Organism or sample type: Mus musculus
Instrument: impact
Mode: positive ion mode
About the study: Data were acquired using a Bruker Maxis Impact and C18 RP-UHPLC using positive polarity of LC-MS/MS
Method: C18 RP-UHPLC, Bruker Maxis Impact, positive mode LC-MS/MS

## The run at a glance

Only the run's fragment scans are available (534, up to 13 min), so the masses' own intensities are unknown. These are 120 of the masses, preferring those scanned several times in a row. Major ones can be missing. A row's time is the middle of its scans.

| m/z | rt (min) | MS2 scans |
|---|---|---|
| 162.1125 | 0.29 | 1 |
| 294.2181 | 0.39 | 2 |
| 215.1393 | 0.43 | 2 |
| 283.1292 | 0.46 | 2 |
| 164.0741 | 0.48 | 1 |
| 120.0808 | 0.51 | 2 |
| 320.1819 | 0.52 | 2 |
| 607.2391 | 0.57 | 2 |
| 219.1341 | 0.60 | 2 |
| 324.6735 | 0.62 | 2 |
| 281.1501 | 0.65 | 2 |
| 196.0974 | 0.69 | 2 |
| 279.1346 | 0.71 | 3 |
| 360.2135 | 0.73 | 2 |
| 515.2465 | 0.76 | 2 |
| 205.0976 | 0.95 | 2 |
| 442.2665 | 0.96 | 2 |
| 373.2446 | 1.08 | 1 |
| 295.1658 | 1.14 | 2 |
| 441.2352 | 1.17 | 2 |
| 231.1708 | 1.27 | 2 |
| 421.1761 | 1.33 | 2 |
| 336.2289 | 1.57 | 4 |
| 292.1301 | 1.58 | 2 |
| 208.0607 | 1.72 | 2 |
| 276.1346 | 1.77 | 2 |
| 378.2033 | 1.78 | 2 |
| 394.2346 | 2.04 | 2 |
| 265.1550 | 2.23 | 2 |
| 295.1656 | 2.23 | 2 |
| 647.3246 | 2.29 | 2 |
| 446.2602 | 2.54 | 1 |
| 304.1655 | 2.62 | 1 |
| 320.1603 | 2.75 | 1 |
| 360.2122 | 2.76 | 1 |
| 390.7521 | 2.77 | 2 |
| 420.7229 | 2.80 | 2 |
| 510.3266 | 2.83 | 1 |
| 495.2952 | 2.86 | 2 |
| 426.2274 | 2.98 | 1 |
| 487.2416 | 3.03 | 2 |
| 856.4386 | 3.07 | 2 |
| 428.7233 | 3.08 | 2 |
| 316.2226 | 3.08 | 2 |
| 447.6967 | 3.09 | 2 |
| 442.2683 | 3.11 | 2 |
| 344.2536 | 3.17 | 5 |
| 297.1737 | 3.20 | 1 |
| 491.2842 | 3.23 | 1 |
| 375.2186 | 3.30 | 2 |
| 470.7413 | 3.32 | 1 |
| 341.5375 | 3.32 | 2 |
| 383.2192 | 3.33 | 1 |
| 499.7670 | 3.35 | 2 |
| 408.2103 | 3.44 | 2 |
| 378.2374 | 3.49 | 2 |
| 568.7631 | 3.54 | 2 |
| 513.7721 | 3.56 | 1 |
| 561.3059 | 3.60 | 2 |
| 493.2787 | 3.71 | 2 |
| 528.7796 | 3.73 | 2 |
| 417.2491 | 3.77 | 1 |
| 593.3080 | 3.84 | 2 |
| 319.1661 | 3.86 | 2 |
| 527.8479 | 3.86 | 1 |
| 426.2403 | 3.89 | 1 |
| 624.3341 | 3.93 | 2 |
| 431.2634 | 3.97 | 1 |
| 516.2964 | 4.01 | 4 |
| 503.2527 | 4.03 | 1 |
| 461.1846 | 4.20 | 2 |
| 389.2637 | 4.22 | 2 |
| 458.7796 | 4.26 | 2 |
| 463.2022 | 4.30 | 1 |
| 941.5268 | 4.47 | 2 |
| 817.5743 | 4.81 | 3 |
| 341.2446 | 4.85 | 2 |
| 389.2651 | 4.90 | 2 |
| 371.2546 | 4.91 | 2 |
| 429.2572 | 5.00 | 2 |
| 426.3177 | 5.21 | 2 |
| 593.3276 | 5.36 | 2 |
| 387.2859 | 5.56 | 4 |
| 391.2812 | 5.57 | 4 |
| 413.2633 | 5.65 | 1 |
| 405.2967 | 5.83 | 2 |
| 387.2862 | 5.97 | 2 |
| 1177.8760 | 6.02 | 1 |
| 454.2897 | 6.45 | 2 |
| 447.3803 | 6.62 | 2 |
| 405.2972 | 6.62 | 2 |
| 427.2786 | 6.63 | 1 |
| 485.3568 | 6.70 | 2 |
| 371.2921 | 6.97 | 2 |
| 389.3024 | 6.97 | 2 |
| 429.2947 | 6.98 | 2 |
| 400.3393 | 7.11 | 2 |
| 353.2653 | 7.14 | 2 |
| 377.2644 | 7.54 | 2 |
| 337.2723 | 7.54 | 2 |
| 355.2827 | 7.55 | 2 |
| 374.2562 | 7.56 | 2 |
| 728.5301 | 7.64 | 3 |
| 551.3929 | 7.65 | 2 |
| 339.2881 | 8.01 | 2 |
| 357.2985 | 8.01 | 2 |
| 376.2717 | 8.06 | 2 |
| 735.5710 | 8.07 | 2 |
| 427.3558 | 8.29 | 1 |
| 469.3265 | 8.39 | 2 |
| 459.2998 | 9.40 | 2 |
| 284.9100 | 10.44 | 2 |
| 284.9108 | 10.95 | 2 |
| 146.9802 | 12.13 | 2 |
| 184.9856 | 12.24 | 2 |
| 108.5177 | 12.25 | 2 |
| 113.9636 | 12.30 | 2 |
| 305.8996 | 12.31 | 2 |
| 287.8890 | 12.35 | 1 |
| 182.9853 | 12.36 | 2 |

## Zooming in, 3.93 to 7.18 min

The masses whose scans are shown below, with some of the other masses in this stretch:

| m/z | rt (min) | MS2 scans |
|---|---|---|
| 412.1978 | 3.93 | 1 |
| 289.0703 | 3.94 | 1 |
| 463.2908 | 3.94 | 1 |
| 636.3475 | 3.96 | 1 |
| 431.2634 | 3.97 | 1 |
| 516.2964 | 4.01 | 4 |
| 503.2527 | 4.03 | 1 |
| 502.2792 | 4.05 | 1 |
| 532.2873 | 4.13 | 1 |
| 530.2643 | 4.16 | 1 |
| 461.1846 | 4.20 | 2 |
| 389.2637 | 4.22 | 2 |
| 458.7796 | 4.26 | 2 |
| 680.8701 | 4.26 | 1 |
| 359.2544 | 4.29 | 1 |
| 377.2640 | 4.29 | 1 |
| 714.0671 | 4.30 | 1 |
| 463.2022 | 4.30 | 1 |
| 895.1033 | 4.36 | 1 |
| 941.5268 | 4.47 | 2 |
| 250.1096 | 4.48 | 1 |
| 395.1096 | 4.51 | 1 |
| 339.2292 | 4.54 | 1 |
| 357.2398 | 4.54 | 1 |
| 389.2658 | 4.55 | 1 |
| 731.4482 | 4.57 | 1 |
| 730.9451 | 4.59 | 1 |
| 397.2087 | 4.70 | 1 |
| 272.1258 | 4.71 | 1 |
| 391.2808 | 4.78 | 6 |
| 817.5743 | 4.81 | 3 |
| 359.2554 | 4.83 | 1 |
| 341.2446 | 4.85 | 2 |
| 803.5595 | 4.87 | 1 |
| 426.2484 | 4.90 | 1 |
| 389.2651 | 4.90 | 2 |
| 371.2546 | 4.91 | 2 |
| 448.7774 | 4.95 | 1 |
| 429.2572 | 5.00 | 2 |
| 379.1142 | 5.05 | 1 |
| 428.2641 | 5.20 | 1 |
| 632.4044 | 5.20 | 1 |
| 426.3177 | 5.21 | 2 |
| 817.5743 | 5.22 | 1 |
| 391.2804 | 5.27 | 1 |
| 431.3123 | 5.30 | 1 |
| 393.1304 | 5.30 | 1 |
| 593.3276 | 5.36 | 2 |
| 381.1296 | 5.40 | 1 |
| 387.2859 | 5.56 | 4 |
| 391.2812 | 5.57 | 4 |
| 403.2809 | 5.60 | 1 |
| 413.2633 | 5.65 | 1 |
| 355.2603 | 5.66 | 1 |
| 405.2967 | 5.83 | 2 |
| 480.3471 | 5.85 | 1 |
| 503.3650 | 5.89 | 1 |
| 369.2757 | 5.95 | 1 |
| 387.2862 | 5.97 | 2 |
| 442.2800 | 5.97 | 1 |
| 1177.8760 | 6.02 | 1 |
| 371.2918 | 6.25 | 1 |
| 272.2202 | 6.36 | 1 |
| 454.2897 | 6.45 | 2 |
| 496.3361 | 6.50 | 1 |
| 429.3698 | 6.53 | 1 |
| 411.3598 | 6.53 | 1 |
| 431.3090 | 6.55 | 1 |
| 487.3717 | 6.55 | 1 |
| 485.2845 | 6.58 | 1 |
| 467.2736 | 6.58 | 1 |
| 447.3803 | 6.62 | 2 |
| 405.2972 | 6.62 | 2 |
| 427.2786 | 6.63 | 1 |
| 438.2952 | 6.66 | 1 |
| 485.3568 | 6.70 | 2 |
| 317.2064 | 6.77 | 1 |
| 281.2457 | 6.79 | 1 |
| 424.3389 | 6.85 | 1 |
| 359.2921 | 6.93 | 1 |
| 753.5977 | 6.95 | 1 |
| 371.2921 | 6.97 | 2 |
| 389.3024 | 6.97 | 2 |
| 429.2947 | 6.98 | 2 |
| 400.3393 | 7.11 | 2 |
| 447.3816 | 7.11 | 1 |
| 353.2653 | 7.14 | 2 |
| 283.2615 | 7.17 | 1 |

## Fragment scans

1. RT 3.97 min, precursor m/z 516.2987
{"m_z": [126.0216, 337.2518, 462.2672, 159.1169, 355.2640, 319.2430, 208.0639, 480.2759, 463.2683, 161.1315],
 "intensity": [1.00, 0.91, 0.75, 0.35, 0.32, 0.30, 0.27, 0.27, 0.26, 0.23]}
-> [M+H]+, C26H45NO7S, C(CS(=O)(=O)O)NC(=O)CCC(C)C1CCC2C3C(O)C(O)C4CC(O)CCC4(C)C3CCC12C, taurohyocholic acid [level 2].
Fragment ions: 126.0216 C2H8NO3S+; 159.1169 C12H15+; 161.1315 C12H17+; 208.0639 C7H14NO4S+ (*C(C)CCC(=O)NCCS(=O)(=O)O); 462.2672 C26H40NO4S+ (loss of 3 H2O); 480.2759 C26H42NO5S+ (loss of 2 H2O)

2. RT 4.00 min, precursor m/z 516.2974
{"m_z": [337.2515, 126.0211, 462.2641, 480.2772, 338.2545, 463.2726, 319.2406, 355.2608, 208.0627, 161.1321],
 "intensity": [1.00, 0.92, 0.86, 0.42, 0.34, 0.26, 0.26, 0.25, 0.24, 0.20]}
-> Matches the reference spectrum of taurohyocholic acid. Formula C26H45NO7S, ion [M+H]+, structure CC(CCC(=O)NCCS(=O)(=O)O)C1CCC2C3C(O)C(O)C4CC(O)CCC4(C)C3CCC12C. (Steroids and steroid derivatives).
Fragment ions: 126.0211 C2H8NO3S+; 161.1321 C12H17+; 208.0627 C7H14NO4S+ (*C(C)CCC(=O)NCCS(=O)(=O)O); 462.2641 C26H40NO4S+ (loss of 3 H2O); 480.2772 C26H42NO5S+ (loss of 2 H2O)

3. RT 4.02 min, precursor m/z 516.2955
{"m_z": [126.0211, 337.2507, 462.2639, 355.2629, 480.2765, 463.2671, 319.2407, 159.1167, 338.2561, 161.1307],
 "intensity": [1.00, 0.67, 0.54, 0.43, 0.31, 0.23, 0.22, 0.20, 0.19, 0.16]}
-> C26H46NO7S+; most likely C26H45NO7S as [M+H]+. No structure assigned. Likely class: Steroids and steroid derivatives.
Fragment ions: 126.0211 C2H8NO3S+; 159.1167 C12H15+; 161.1307 C12H17+; 462.2639 C26H40NO4S+ (loss of 3 H2O); 480.2765 C26H42NO5S+ (loss of 2 H2O)

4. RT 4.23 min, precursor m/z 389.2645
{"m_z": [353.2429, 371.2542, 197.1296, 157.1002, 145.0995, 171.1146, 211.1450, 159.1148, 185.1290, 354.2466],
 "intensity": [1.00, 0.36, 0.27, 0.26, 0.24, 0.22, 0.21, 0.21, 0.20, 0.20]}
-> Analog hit: Cygnocholic acid | CC(CCC(=O)O)C1CC(O)C2C3C(O)CC4CC(O)CCC4(C)C3CCC12C | [M+H-H2O]+ | delta -2.0157 | -H2. Ion formula C24H37O4+. The link is tentative.
Fragment ions: 145.0995 C11H13+; 157.1002 C12H13+; 159.1148 C12H15+; 171.1146 C13H15+; 197.1296 C15H17+; 211.1450 C16H19+; 353.2429 C24H33O2+ (loss of 2 H2O); 371.2542 C24H35O3+ (loss of H2O)

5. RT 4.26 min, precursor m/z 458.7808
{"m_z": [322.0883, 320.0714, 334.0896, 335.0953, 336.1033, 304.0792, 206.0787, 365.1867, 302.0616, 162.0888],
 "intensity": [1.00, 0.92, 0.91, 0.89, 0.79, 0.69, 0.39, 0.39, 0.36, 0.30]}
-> Not annotated.

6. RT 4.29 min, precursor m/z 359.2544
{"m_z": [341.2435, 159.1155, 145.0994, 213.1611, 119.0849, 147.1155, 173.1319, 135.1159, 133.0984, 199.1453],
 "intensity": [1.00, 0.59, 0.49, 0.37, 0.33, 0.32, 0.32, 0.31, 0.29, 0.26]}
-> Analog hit: a known compound | CC(C=CC(=O)O)C1CCC2C3C(O)CC4CC(O)CCC4(C)C3CCC12C | [M+H-H2O]+ | delta -14.0157 | -CH2. That gives C23H35O3+. The formula is firmer than the structure.
Fragment ions: 119.0849 C9H11+; 135.1159 C10H15+; 145.0994 C11H13+; 147.1155 C11H15+; 159.1155 C12H15+; 173.1319 C13H17+; 199.1453 C15H19+; 213.1611 C16H21+; 341.2435 C23H33O2+ (loss of H2O)

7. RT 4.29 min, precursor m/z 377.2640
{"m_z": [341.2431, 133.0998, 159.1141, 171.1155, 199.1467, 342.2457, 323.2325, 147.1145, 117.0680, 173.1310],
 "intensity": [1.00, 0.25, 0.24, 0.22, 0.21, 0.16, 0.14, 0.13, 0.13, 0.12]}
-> [M+H-H2O]+ of C23H38O5; best candidate, uncertain: Norcholic acid, CC(CC(=O)O)C1CCC2C3C(O)CC4CC(O)CCC4(C)C3CC(O)C12C.
Fragment ions: 117.0680 C9H9+; 133.0998 C10H13+; 147.1145 C11H15+; 159.1141 C12H15+; 171.1155 C13H15+; 173.1310 C13H17+; 199.1467 C15H19+; 323.2325 C23H31O+ (loss of 3 H2O); 341.2431 C23H33O2+ (loss of 2 H2O)
Possible structures (probability): Norcholic acid, CC(CC(=O)O)C1CCC2C3C(O)CC4CC(O)CCC4(C)C3CC(O)C12C as [M+H-H2O]+ (56%); Noravicholic acid, CC(CC(=O)O)C1C(O)CC2C3C(O)CC4CC(O)CCC4(C)C3CCC21C as [M+H-H2O]+ (6%); CC(CC(=O)O)C1CCC2C3C=CC4CC(O)CCC4(C)C3CC(O)C12C as [M+H]+ (5%); Norhyocholic acid, CC(CC(=O)O)C1CCC2C3C(O)C(O)C4CC(O)CCC4(C)C3CCC12C as [M+H-H2O]+ (3%); other (30%)

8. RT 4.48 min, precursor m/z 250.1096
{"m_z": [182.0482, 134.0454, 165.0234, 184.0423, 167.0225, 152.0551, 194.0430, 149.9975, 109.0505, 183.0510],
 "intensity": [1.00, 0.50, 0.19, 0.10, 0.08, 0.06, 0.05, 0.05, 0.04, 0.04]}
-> C11H16N5S+; most likely C11H15N5S as [M+H]+. No structure assigned.
Fragment ions: 109.0505 C4H5N4+; 134.0454 C5H4N5+; 165.0234 C6H5N4S+ (loss of C5H11N); 182.0482 C6H8N5S+ (loss of C5H8)
Possible structures for C11H15N5S [M+H]+ (probability): N-(3-methylbut-2-enyl)-2-methylsulfanyl-7H-purin-6-amine, CSc1nc(NCC=C(C)C)c2[nH]cnc2n1 (34%); other (66%)

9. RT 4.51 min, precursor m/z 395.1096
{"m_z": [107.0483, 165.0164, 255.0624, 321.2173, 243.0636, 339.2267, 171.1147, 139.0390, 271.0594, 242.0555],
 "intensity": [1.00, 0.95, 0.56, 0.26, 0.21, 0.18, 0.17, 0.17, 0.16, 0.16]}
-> C22H19O7+; most likely C22H18O7 as [M+H]+. No structure assigned.
Fragment ions: 107.0483 C7H7O+; 139.0390 C7H7O3+; 165.0164 C8H5O4+; 243.0636 C14H11O4+; 255.0624 C15H11O4+; 271.0594 C15H11O5+
Possible structures for C22H18O7 [M+H]+ (probability): O=C1c2c(O)cc(O)c(Cc3cccc(O)c3)c2OC(c2ccc(O)cc2)C1O (14%); Gericudranin E, O=C1c2c(cc(O)c(Cc3ccc(O)cc3)c2O)OC(c2ccc(O)cc2)C1O (5%); other (81%)

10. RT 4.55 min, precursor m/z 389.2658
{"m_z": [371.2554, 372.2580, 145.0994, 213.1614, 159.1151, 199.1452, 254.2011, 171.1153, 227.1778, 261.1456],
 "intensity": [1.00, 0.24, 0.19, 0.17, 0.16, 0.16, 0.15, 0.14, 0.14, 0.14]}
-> Tentatively alpha-Phocaecholic acid, CC(CC(O)C(=O)O)C1CCC2C3C(O)CC4CC(O)CCC4(C)C3CC(O)C12C or a related isomer (C24H40O6, [M+H-2H2O]+). Likely class: Steroids and steroid derivatives.
Fragment ions: 145.0994 C11H13+; 159.1151 C12H15+; 171.1153 C13H15+; 199.1452 C15H19+; 213.1614 C16H21+; 227.1778 C17H23+; 261.1456 C16H21O3+; 371.2554 C24H35O3+ (loss of H2O)
Possible structures for C24H40O6 [M+H-2H2O]+ (probability): alpha-Phocaecholic acid, CC(CC(O)C(=O)O)C1CCC2C3C(O)CC4CC(O)CCC4(C)C3CC(O)C12C (20%); CC(CCC(=O)OO)C1CCC2C3C(O)CC4CC(O)CCC4(C)C3CC(O)C12C (13%); CC(CCC(=O)O)C1(O)CCC2C3C(O)CC4CC(O)CCC4(C)C3CC(O)C21C (5%); other (62%)

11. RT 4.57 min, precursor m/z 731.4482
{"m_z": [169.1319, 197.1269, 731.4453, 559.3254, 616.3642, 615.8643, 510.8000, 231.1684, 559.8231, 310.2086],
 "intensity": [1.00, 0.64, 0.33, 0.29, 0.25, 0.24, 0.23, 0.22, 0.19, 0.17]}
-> Unknown.

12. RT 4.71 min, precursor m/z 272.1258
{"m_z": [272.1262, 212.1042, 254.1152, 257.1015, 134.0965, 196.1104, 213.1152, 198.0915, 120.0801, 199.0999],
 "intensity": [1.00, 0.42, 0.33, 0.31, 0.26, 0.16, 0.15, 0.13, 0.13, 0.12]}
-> Ion formula C16H18NO3+; adduct and structure open.
Fragment ions: 134.0965 C9H12N+; 196.1104 C14H14N+ (loss of C2H4O3); 198.0915 C13H12NO+ (loss of C3H6O2); 212.1042 C14H14NO+ (loss of C2H4O2); 254.1152 C16H16NO2+ (loss of H2O); 272.1262 precursor

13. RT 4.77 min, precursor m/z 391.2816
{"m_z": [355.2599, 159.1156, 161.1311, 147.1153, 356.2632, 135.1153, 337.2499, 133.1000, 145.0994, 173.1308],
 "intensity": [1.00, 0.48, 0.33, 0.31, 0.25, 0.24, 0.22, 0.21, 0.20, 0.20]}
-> C24H39O4+; most likely C24H38O4 as [M+H]+. No structure assigned. Likely class: Steroids and steroid derivatives.
Fragment ions: 133.1000 C10H13+; 135.1153 C10H15+; 145.0994 C11H13+; 147.1153 C11H15+; 159.1156 C12H15+; 161.1311 C12H17+; 173.1308 C13H17+; 337.2499 C24H33O+ (loss of 3 H2O); 355.2599 C24H35O2+ (loss of 2 H2O)
Possible structures (probability): CC(CCC(=O)O)C1CCC2C3CC(=O)C4CC(O)CCC4(C)C3CCC12C as [M+H]+ (16%); 3beta,7beta-Dihydroxychol-5-en-24-oic Acid, CC(CCC(=O)O)C1CCC2C3C(O)C=C4CC(O)CCC4(C)C3CCC12C as [M+H]+ (6%); Muricholic acid, CC(CCC(=O)O)C1CCC2C3C(O)C(O)C4CC(O)CCC4(C)C3CCC12C as [M+H-H2O]+ (4%); 12alpha-hydroxy-3-oxo-5beta-cholan-24-oate, CC(CCC(=O)O)C1CCC2C3CCC4CC(=O)CCC4(C)C3CC(O)C12C as [M+H]+ (4%); other (70%)

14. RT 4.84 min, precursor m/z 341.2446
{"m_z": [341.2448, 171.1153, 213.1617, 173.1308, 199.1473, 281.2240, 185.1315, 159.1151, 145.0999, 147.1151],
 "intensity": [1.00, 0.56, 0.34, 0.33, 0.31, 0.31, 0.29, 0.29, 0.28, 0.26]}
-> C23H33O2+; most likely C23H36O4 as [M+H-2H2O]+. No structure assigned.
Fragment ions: 145.0999 C11H13+; 147.1151 C11H15+; 159.1151 C12H15+; 171.1153 C13H15+; 173.1308 C13H17+; 185.1315 C14H17+; 199.1473 C15H19+; 213.1617 C16H21+; 281.2240 C21H29+ (loss of C2H4O2); 341.2448 precursor
Possible structures for C23H36O4 [M+H-2H2O]+ (probability): CC(CC(=O)O)C1CCC2C3C=CC4CC(O)CCC4(C)C3CC(O)C12C (8%); CC(CC(=O)O)C1C=CC2C3C(O)CC4CC(O)CCC4(C)C3CCC12C (in silico) (3%); other (89%)

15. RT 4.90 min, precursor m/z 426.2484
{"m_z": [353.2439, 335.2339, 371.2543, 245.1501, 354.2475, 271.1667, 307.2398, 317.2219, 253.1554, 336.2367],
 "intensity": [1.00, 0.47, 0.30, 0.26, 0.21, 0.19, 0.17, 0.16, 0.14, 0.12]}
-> No confident match or formula.

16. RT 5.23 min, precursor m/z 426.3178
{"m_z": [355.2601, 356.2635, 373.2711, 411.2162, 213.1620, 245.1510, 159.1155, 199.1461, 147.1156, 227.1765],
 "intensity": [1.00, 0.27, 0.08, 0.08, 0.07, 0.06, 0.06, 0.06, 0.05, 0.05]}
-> C24H40O5, [M+NH4]+: cholic acid or an isomer (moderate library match). CC(CCC(=O)O)C1CCC2C3C(O)CC4CC(O)CCC4(C)C3CC(O)C12C.
Fragment ions: 147.1156 C11H15+; 159.1155 C12H15+; 199.1461 C15H19+; 213.1620 C16H21+; 227.1765 C17H23+; 355.2601 C24H35O2+; 373.2711 C24H37O3+ (loss of 2 H2O + NH3)

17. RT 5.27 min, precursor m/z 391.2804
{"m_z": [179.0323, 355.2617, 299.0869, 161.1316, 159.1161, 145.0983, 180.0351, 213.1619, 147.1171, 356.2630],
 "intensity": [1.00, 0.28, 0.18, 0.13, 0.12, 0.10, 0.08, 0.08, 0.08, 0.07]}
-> Ion formula C24H39O4+; adduct and structure open. Likely class: Steroids and steroid derivatives.
Fragment ions: 145.0983 C11H13+; 147.1171 C11H15+; 159.1161 C12H15+; 161.1316 C12H17+; 179.0323 C9H7O4+; 213.1619 C16H21+; 355.2617 C24H35O2+ (loss of 2 H2O)
Possible structures (probability): 3beta,6beta-Dihydroxychol-4-en-24-oic Acid, CC(CCC(=O)O)C1CCC2C3CC(O)C4=CC(O)CCC4(C)C3CCC12C as [M+H]+ (8%); 3beta,7beta-Dihydroxychol-5-en-24-oic Acid, CC(CCC(=O)O)C1CCC2C3C(O)C=C4CC(O)CCC4(C)C3CCC12C as [M+H]+ (5%); Muricholic acid, CC(CCC(=O)O)C1CCC2C3C(O)C(O)C4CC(O)CCC4(C)C3CCC12C as [M+H-H2O]+ (5%); other (82%)

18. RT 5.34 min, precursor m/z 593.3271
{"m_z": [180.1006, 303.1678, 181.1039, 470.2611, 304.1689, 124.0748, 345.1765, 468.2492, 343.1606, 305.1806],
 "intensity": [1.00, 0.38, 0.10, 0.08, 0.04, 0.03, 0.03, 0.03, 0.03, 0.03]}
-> [M+H]+ of C33H44N4O6; best candidate, uncertain: Urobilinogen, CCC1=C(C)C(Cc2[nH]c(Cc3[nH]c(CC4NC(=O)C(C)=C4CC)c(C)c3CCC(=O)O)c(CCC(=O)O)c2C)NC1=O. Likely class: Tetrapyrroles and derivatives.
Fragment ions: 180.1006 C10H14NO2+; 303.1678 C17H23N2O3+
Possible structures for C33H44N4O6 [M+H]+ (probability): Urobilinogen, CCC1=C(C)C(Cc2[nH]c(Cc3[nH]c(CC4NC(=O)C(C)=C4CC)c(C)c3CCC(=O)O)c(CCC(=O)O)c2C)NC1=O (65%); CCC1=C(C)C(Cc2[nH]c(Cc3[nH]c(CC4NC(=O)C(CC)=C4C)c(C)c3CCC(=O)O)c(CCC(=O)O)c2C)NC1=O (6%); other (29%)

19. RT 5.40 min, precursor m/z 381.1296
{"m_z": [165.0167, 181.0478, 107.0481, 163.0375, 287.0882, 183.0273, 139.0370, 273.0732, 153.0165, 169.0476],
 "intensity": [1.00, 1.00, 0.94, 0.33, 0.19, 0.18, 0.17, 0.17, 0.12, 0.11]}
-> C22H21O6+; most likely C22H20O6 as [M+H]+. No structure assigned. This scan alone may not settle the call.
Fragment ions: 107.0481 C7H7O+; 139.0370 C7H7O3+; 153.0165 C7H5O4+; 163.0375 C9H7O3+; 165.0167 C8H5O4+; 169.0476 C8H9O4+; 181.0478 C9H9O4+; 183.0273 C8H7O5+; 273.0732 C15H13O5+; 287.0882 C16H15O5+ (loss of C6H6O)
Possible structures for C22H20O6 [M+H]+ (probability): O=C(CCc1ccc(O)cc1)c1c(O)cc(O)c(Cc2ccccc2O)c1O (in silico) (16%); CC(=O)c1c(O)c(Cc2ccccc2O)c(O)c(Cc2ccccc2O)c1O (4%); other (80%)

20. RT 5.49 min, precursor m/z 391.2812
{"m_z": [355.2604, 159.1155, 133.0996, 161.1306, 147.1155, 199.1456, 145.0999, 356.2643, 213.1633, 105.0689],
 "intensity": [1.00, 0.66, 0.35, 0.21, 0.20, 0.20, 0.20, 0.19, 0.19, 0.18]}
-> C24H39O4+; most likely C24H38O4 as [M+H]+. No structure assigned. Likely class: Steroids and steroid derivatives.
Fragment ions: 105.0689 C8H9+; 133.0996 C10H13+; 145.0999 C11H13+; 147.1155 C11H15+; 159.1155 C12H15+; 161.1306 C12H17+; 199.1456 C15H19+; 213.1633 C16H21+; 355.2604 C24H35O2+ (loss of 2 H2O)
Possible structures (probability): CC(CCC(=O)O)C1CCC2C3CC(=O)C4CC(O)CCC4(C)C3CCC12C as [M+H]+ (16%); 3beta,7beta-Dihydroxychol-5-en-24-oic Acid, CC(CCC(=O)O)C1CCC2C3C(O)C=C4CC(O)CCC4(C)C3CCC12C as [M+H]+ (6%); Muricholic acid, CC(CCC(=O)O)C1CCC2C3C(O)C(O)C4CC(O)CCC4(C)C3CCC12C as [M+H-H2O]+ (4%); 12alpha-hydroxy-3-oxo-5beta-cholan-24-oate, CC(CCC(=O)O)C1CCC2C3CCC4CC(=O)CCC4(C)C3CC(O)C12C as [M+H]+ (4%); other (70%)

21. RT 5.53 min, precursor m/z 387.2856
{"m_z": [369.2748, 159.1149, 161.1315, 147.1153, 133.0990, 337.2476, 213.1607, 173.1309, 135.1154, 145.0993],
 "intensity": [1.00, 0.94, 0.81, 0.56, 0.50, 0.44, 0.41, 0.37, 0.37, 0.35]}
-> Likely COC(=O)CCC(C)C1CCC2C3C(O)C(O)C4CC(O)CCC4(C)C3CCC12C or a close isomer (C25H42O5, [M+H-2H2O]+). Likely class: Steroids and steroid derivatives.
Fragment ions: 133.0990 C10H13+; 135.1154 C10H15+; 145.0993 C11H13+; 147.1153 C11H15+; 159.1149 C12H15+; 161.1315 C12H17+; 173.1309 C13H17+; 213.1607 C16H21+; 337.2476 C24H33O+; 369.2748 C25H37O2+ (loss of H2O)
Possible structures (probability): COC(=O)CCC(C)C1CCC2C3C(O)C(O)C4CC(O)CCC4(C)C3CCC12C as [M+H-2H2O]+ (23%); COC(=O)CCC(C)C1CCC2C3C(O)CC4(O)CC(O)CCC4(C)C3CCC12C as [M+H-2H2O]+ (8%); COC(=O)CCC(C)C1CCC2C3CC(=O)C4CC(O)CCC4(C)C3CCC12C as [M+H-H2O]+ (4%); other (65%)

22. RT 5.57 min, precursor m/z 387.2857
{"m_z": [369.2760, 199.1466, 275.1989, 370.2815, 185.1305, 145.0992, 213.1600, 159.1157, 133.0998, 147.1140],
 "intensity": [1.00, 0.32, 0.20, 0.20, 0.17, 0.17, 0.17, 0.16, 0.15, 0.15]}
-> Ion formula C25H39O3+; adduct and structure open. Likely class: Steroids and steroid derivatives.
Fragment ions: 133.0998 C10H13+; 145.0992 C11H13+; 147.1140 C11H15+; 159.1157 C12H15+; 185.1305 C14H17+; 199.1466 C15H19+; 213.1600 C16H21+; 275.1989 C18H27O2+; 369.2760 C25H37O2+ (loss of H2O)

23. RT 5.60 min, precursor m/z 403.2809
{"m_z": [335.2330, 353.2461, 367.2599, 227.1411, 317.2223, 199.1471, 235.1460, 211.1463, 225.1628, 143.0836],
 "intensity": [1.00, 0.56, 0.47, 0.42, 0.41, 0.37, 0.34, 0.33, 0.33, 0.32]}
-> Ion formula C25H39O4+; adduct and structure open. Likely class: Steroids and steroid derivatives.
Fragment ions: 143.0836 C11H11+; 199.1471 C15H19+; 211.1463 C16H19+; 225.1628 C17H21+; 227.1411 C16H19O+; 317.2223 C24H29+; 335.2330 C24H31O+; 353.2461 C24H33O2+; 367.2599 C25H35O2+ (loss of 2 H2O)

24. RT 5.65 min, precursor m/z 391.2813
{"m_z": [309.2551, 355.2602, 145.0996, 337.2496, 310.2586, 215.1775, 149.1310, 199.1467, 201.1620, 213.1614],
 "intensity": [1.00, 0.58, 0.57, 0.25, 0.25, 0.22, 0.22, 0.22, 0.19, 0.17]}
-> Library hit: 12-Ketolithocholic acid; C24H38O4; [M+H]+; CC(CCC(=O)O)C1CCC2C3CCC4CC(O)CCC4(C)C3CC(=O)C12C.
Fragment ions: 145.0996 C11H13+; 149.1310 C11H17+; 199.1467 C15H19+; 201.1620 C15H21+; 213.1614 C16H21+; 215.1775 C16H23+; 309.2551 C23H33+; 337.2496 C24H33O+ (loss of 3 H2O); 355.2602 C24H35O2+ (loss of 2 H2O)

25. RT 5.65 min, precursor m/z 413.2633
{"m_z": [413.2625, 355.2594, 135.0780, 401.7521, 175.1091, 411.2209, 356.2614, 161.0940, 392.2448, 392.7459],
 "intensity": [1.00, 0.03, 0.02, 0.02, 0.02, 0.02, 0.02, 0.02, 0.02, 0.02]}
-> Best ion formula, uncertain: C24H38NaO4+. Likely class: Steroids and steroid derivatives.
Possible structures for C24H38O4 [M+Na]+ (probability): 3beta,12alpha-Dihydroxychol-5-en-24-oic Acid, CC(CCC(=O)O)C1CCC2C3CC=C4CC(O)CCC4(C)C3CC(O)C12C (5%); CC(CCC(=O)O)C1CCC2C3CC(=O)C4CC(O)CCC4(C)C3CCC12C (4%); Apocholic acid, CC(CCC(=O)O)C1CCC2=C3CCC4CC(O)CCC4(C)C3CC(O)C21C (4%); other (87%)

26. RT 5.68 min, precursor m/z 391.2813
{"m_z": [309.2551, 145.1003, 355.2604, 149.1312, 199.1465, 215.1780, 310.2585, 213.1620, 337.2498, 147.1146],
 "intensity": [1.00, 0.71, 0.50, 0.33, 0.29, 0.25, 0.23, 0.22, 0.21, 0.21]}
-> 12-Ketolithocholic acid, C24H38O4, [M+H]+, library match (level 2). SMILES CC(CCC(=O)O)C1CCC2C3CCC4CC(O)CCC4(C)C3CC(=O)C12C.
Fragment ions: 145.1003 C11H13+; 147.1146 C11H15+; 149.1312 C11H17+; 199.1465 C15H19+; 213.1620 C16H21+; 215.1780 C16H23+; 309.2551 C23H33+; 337.2498 C24H33O+ (loss of 3 H2O); 355.2604 C24H35O2+ (loss of 2 H2O)

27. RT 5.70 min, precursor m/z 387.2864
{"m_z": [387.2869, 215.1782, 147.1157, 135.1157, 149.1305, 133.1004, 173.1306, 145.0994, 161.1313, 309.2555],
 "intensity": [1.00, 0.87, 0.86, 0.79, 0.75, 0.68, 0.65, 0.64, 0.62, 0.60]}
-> Ion formula C25H39O3+; adduct and structure open. Likely class: Steroids and steroid derivatives.
Fragment ions: 133.1004 C10H13+; 135.1157 C10H15+; 145.0994 C11H13+; 147.1157 C11H15+; 149.1305 C11H17+; 161.1313 C12H17+; 173.1306 C13H17+; 215.1782 C16H23+; 309.2555 C23H33+ (loss of C2H6O3); 387.2869 precursor

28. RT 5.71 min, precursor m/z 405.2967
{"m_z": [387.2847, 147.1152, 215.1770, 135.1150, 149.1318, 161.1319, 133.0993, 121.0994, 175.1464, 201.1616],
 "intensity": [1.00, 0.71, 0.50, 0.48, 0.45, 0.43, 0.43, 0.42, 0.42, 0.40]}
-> C25H42O5, [M+H-H2O]+, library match (level 2). SMILES COC(=O)C(O)CC(C)C1CCC2C3CCC4CC(O)CCC4(C)C3CC(O)C12C.
Fragment ions: 121.0994 C9H13+; 133.0993 C10H13+; 135.1150 C10H15+; 147.1152 C11H15+; 149.1318 C11H17+; 161.1319 C12H17+; 175.1464 C13H19+; 201.1616 C15H21+; 215.1770 C16H23+; 387.2847 C25H39O3+ (loss of H2O)

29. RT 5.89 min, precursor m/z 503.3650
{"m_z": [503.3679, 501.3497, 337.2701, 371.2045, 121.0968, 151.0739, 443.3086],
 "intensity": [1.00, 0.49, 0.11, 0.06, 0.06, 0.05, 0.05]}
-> Best ion formula, uncertain: C31H51O5+. This scan alone may not settle the call.

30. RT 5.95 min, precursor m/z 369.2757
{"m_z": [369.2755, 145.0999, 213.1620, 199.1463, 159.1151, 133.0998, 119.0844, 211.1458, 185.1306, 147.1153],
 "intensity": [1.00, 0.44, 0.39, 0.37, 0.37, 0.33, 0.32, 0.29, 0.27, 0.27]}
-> Ion formula C25H37O2+; adduct and structure open. Likely class: Steroids and steroid derivatives.
Fragment ions: 119.0844 C9H11+; 133.0998 C10H13+; 145.0999 C11H13+; 147.1153 C11H15+; 159.1151 C12H15+; 185.1306 C14H17+; 199.1463 C15H19+; 211.1458 C16H19+; 213.1620 C16H21+; 369.2755 precursor

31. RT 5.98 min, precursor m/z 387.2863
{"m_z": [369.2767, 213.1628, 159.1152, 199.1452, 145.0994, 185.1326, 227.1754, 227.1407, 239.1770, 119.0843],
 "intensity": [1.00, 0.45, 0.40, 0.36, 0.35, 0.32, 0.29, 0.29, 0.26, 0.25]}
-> Ion formula C25H39O3+; adduct and structure open. Likely class: Steroids and steroid derivatives.
Fragment ions: 119.0843 C9H11+; 145.0994 C11H13+; 159.1152 C12H15+; 185.1326 C14H17+; 199.1452 C15H19+; 213.1628 C16H21+; 227.1407 C16H19O+; 227.1754 C17H23+; 239.1770 C18H23+; 369.2767 C25H37O2+ (loss of H2O)

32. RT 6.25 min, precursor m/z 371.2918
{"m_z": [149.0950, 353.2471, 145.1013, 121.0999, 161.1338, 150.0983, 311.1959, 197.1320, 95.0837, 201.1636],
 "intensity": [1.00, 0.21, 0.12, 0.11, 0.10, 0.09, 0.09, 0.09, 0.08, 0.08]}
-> Best ion formula, uncertain: C25H39O2+.
Fragment ions: 95.0837 C7H11+; 121.0999 C9H13+; 145.1013 C11H13+; 149.0950 C10H13O+; 197.1320 C15H17+; 201.1636 C15H21+

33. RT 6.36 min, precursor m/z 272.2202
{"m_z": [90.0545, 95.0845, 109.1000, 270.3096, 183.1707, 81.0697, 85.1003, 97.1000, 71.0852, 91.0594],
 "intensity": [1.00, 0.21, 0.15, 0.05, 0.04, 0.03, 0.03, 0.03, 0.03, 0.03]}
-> Likely 2-(dodecanoylamino)propanoic acid, CCCCCCCCCCCC(=O)NC(C)C(=O)O or a close isomer (C15H29NO3, [M+H]+). Likely class: Carboxylic acids and derivatives.
Fragment ions: 90.0545 C3H8NO2+; 95.0845 C7H11+; 109.1000 C8H13+
Possible structures for C15H29NO3 [M+H]+ (probability): 2-(dodecanoylamino)propanoic acid, CCCCCCCCCCCC(=O)NC(C)C(=O)O (41%); N-Dodecanoyl-N-methylglycine, CCCCCCCCCCCC(=O)N(C)CC(=O)O (17%); other (42%)

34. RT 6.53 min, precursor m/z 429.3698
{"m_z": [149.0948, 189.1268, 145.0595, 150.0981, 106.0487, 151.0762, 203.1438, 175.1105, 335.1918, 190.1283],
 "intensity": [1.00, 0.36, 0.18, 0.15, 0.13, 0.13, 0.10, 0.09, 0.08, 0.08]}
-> Best ion formula, uncertain: C29H49O2+.
Fragment ions: 149.0948 C10H13O+; 175.1105 C12H15O+; 189.1268 C13H17O+

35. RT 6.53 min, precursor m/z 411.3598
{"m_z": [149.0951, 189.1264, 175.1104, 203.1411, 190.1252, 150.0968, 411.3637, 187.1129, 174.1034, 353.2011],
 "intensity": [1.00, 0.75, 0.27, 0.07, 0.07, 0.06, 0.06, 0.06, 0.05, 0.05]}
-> Tentatively CC(C)=CCCC(C)CCCC(C)=CCCC1(C)CCc2cc(C)c(C)c(C)c2O1 or a related isomer (C29H46O, [M+H]+). Likely class: Prenol lipids.
Fragment ions: 149.0951 C10H13O+; 175.1104 C12H15O+; 189.1264 C13H17O+; 203.1411 C14H19O+; 411.3637 precursor
Possible structures (probability): CC(C)=CCCC(C)CCCC(C)=CCCC1(C)CCc2cc(C)c(C)c(C)c2O1 as [M+H]+ (9%); CC(C)=CCCC(C)CCCC(C)CCCC1(C)CCc2c(C)c(O)c(C)c(C)c2O1 as [M+H-H2O]+ (6%); CC(C)=CCCC(C)CCCC(C)=CCCC1(C)CCc2c(C)cc(C)c(C)c2O1 as [M+H]+ (in silico) (3%); other (82%)

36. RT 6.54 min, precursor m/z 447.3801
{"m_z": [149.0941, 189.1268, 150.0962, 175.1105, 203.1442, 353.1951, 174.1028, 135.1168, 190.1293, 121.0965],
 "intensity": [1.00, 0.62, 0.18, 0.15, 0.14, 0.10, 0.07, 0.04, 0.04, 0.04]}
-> C29H51O3+; most likely C29H50O3 as [M+H]+. No structure assigned.
Fragment ions: 135.1168 C10H15+; 149.0941 C10H13O+; 175.1105 C12H15O+; 189.1268 C13H17O+
Possible structures for C29H50O3 [M+H]+ (probability): 13-hydroxy-alpha-tocopherol, Cc1c(C)c2c(c(C)c1O)CCC(C)(CCCC(C)CCCC(C)CCCC(C)CO)O2 (7%); Cc1c(C)c2c(c(C)c1O)CCC(C)(CCCC(C)CCCC(C)CCCC(C)(C)O)O2 (5%); Tocopherylquinone, CC1=C(C)C(=O)C(CCC(C)(O)CCCC(C)CCCC(C)CCCC(C)C)=C(C)C1=O (3%); other (85%)

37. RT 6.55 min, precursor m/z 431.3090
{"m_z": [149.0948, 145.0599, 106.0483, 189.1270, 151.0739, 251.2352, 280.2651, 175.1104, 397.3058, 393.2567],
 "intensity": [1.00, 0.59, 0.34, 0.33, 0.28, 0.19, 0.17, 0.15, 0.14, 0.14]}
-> C22H43N2O6+; most likely C22H42N2O6 as [M+H]+. No structure assigned. Likely class: Carboxylic acids and derivatives.
Fragment ions: 106.0483 C3H8NO3+; 145.0599 C5H9N2O3+; 149.0948 C10H13O+; 151.0739 C9H11O2+; 175.1104 C12H15O+; 189.1270 C13H17O+; 251.2352 C17H31O+

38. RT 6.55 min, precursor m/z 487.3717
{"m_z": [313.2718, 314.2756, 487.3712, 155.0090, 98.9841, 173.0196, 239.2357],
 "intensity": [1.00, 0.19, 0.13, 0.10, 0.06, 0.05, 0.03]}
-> Best ion formula, uncertain: C29H52NaO4+. This ion alone may not settle the call.
Fragment ions: 313.2718 C19H37O3+; 487.3712 precursor

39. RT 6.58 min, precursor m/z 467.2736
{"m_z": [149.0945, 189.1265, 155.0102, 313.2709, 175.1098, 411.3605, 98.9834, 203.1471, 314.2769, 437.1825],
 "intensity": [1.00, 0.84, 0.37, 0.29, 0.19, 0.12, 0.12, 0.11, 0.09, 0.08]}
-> Ion formula C22H44O8P+; adduct and structure open. Likely class: Glycerophospholipids. This scan alone may not settle the call.
Fragment ions: 98.9834 H4O4P+; 149.0945 C10H13O+; 175.1098 C12H15O+; 189.1265 C13H17O+; 313.2709 C19H37O3+

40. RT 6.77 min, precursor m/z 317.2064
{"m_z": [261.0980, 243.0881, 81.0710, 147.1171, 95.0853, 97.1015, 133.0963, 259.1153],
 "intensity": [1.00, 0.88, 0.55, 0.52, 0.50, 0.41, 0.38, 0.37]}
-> Ion formula C18H30NaO3+; adduct and structure open. Likely class: Fatty Acyls. This ion alone may not settle the call.
Fragment ions: 81.0710 C6H9+; 95.0853 C7H11+; 97.1015 C7H13+; 147.1171 C11H15+

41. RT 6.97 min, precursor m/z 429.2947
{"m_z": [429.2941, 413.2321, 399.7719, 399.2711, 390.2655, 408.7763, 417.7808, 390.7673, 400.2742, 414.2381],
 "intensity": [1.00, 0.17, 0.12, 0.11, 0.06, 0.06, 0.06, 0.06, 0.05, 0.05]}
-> Best ion formula, uncertain: C25H42NaO4+. This ion alone may not settle the call.

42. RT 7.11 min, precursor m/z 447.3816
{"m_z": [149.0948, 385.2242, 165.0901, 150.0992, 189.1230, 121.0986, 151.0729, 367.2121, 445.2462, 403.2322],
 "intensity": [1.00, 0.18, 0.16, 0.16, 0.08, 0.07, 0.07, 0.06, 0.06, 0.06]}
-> Formula candidates: C29H51O3+ 0.56. Top candidate: [M+H]+ of C29H50O3. If C29H51O3+: assigned ions: 165.0901 C10H13O2+, 151.0729 C9H11O2+, 149.0948 C10H13O+, 121.0986 C9H13+.

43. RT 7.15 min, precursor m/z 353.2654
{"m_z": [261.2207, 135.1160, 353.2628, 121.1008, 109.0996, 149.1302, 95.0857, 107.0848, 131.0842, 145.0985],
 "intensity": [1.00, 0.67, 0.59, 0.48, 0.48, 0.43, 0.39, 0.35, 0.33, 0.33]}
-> A weak lead: MG 18:3, C21H36O4, [M+H]+.
Fragment ions: 95.0857 C7H11+; 107.0848 C8H11+; 109.0996 C8H13+; 121.1008 C9H13+; 131.0842 C10H11+; 135.1160 C10H15+; 145.0985 C11H13+; 149.1302 C11H17+; 261.2207 C18H29O+ (loss of C3H8O3); 353.2628 precursor

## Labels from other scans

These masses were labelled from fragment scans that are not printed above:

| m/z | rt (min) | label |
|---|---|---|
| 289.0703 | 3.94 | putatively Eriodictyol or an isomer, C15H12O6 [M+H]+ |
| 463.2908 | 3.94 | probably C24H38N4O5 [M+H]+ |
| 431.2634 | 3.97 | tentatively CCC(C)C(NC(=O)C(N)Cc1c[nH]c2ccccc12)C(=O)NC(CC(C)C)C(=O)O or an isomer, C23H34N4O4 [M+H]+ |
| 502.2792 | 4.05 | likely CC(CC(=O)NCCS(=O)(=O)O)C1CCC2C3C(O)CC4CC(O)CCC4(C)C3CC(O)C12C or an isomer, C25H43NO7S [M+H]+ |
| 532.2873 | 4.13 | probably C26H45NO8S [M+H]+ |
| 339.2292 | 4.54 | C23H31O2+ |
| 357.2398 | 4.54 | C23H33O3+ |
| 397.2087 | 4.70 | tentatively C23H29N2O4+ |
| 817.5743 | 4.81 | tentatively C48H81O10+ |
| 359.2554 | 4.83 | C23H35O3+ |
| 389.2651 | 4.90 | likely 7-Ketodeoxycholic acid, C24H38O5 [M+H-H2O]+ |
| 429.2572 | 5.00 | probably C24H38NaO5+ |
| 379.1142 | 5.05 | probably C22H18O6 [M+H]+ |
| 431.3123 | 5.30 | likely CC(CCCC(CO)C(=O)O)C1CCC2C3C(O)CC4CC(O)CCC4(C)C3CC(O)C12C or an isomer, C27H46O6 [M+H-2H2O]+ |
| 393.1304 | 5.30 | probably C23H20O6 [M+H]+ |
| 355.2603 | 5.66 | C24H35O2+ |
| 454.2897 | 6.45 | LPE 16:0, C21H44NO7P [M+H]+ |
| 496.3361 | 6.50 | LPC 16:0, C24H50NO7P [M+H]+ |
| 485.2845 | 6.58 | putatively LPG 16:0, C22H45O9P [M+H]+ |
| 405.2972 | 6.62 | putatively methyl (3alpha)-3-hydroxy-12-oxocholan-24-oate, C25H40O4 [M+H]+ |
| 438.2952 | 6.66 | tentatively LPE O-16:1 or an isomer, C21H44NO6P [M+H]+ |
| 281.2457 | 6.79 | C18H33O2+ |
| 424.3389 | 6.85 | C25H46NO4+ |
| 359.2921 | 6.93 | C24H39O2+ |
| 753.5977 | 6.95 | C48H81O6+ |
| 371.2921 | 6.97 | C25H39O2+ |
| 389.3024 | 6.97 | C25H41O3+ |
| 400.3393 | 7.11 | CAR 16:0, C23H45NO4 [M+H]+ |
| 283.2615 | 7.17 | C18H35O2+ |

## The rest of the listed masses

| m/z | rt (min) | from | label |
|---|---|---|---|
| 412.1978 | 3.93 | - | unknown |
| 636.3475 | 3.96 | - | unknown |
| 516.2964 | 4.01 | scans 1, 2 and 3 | putatively taurohyocholic acid, C26H45NO7S [M+H]+ |
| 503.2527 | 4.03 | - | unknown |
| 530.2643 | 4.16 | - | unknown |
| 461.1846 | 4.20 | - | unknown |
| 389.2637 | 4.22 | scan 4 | C24H37O4+ |
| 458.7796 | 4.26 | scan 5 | unknown |
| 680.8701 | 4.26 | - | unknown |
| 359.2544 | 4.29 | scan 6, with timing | probably [M+H-2H2O]+ of the molecule that gives 377.2640 (tentatively Norcholic acid) |
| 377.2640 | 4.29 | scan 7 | tentatively Norcholic acid, C23H38O5 [M+H-H2O]+ |
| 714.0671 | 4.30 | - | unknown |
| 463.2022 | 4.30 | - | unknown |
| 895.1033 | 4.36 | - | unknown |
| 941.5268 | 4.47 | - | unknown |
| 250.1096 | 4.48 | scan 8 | probably C11H15N5S [M+H]+ |
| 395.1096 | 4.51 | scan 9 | probably C22H18O7 [M+H]+ |
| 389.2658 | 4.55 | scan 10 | tentatively alpha-Phocaecholic acid or an isomer, C24H40O6 [M+H-2H2O]+ |
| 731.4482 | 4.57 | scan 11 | unknown |
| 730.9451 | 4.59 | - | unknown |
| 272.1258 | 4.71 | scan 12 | C16H18NO3+ |
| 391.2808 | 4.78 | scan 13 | probably C24H38O4 [M+H]+ |
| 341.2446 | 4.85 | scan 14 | probably C23H36O4 [M+H-2H2O]+ |
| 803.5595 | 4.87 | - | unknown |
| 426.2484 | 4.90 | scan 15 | unknown |
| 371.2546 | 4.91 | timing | probably [M+H-2H2O]+ of the molecule that gives 389.2651 (likely 7-Ketodeoxycholic acid) |
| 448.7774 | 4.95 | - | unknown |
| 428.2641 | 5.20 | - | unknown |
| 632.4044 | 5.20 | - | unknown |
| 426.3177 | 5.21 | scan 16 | tentatively cholic acid or an isomer, C24H40O5 [M+NH4]+ |
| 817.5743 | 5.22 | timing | probably [2M+H]+ of the molecule that gives 426.3177 (tentatively cholic acid or an isomer) |
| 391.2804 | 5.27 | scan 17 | C24H39O4+ |
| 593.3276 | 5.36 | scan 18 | tentatively Urobilinogen, C33H44N4O6 [M+H]+ |
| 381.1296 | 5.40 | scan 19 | probably C22H20O6 [M+H]+ |
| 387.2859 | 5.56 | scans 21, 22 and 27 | likely COC(=O)CCC(C)C1CCC2C3C(O)C(O)C4CC(O)CCC4(C)C3CCC12C or an isomer, C25H42O5 [M+H-2H2O]+ |
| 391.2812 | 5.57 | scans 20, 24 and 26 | putatively 12-Ketolithocholic acid, C24H38O4 [M+H]+ |
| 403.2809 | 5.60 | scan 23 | C25H39O4+ |
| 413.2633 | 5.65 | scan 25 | tentatively C24H38NaO4+ |
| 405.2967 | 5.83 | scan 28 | putatively COC(=O)C(O)CC(C)C1CCC2C3CCC4CC(O)CCC4(C)C3CC(O)C12C, C25H42O5 [M+H-H2O]+ |
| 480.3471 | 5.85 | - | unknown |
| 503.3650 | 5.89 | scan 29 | tentatively C31H51O5+ |
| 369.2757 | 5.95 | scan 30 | C25H37O2+ |
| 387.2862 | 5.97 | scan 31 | C25H39O3+ |
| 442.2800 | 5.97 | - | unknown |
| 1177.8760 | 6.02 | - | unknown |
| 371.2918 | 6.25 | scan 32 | tentatively C25H39O2+ |
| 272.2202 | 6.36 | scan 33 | likely 2-(dodecanoylamino)propanoic acid or an isomer, C15H29NO3 [M+H]+ |
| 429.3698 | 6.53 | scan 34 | tentatively C29H49O2+ |
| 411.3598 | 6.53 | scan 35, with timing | tentatively CC(C)=CCCC(C)CCCC(C)=CCCC1(C)CCc2cc(C)c(C)c(C)c2O1 or an isomer, C29H46O [M+H]+, though it may just be [M+H-2H2O]+ of the molecule that gives 447.3803 (C29H50O3) |
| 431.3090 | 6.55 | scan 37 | probably C22H42N2O6 [M+H]+ |
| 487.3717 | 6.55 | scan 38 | tentatively C29H52NaO4+ |
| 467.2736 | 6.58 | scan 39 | probably C22H44O8P+ |
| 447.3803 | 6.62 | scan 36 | probably C29H50O3 [M+H]+ |
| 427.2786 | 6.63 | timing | probably [M+Na]+ of the molecule that gives 405.2972 (C25H40O4) |
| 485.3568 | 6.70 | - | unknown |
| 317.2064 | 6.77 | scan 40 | probably C18H30NaO3+ |
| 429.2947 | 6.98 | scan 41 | tentatively C25H42NaO4+ |
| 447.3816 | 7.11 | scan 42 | unknown |
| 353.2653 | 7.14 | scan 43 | tentatively MG 18:3, C21H36O4 [M+H]+ |

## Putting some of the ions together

- At 4.29 min, 2 masses probably come from one molecule, tentatively Norcholic acid (C23H38O5): 377.2640 [M+H-H2O]+ and 359.2544 [M+H-2H2O]+.
- At 4.90 min, 2 masses probably come from one molecule, likely 7-Ketodeoxycholic acid (C24H38O5): 389.2651 [M+H-H2O]+ and 371.2546 [M+H-2H2O]+.
- At 5.21 min, 2 masses probably come from one molecule, tentatively cholic acid or an isomer (C24H40O5): 426.3177 [M+NH4]+ and 817.5743 [2M+H]+.
- At 6.62 min, 2 masses probably come from one molecule, putatively methyl (3alpha)-3-hydroxy-12-oxocholan-24-oate (C25H40O4): 405.2972 [M+H]+ and 427.2786 [M+Na]+.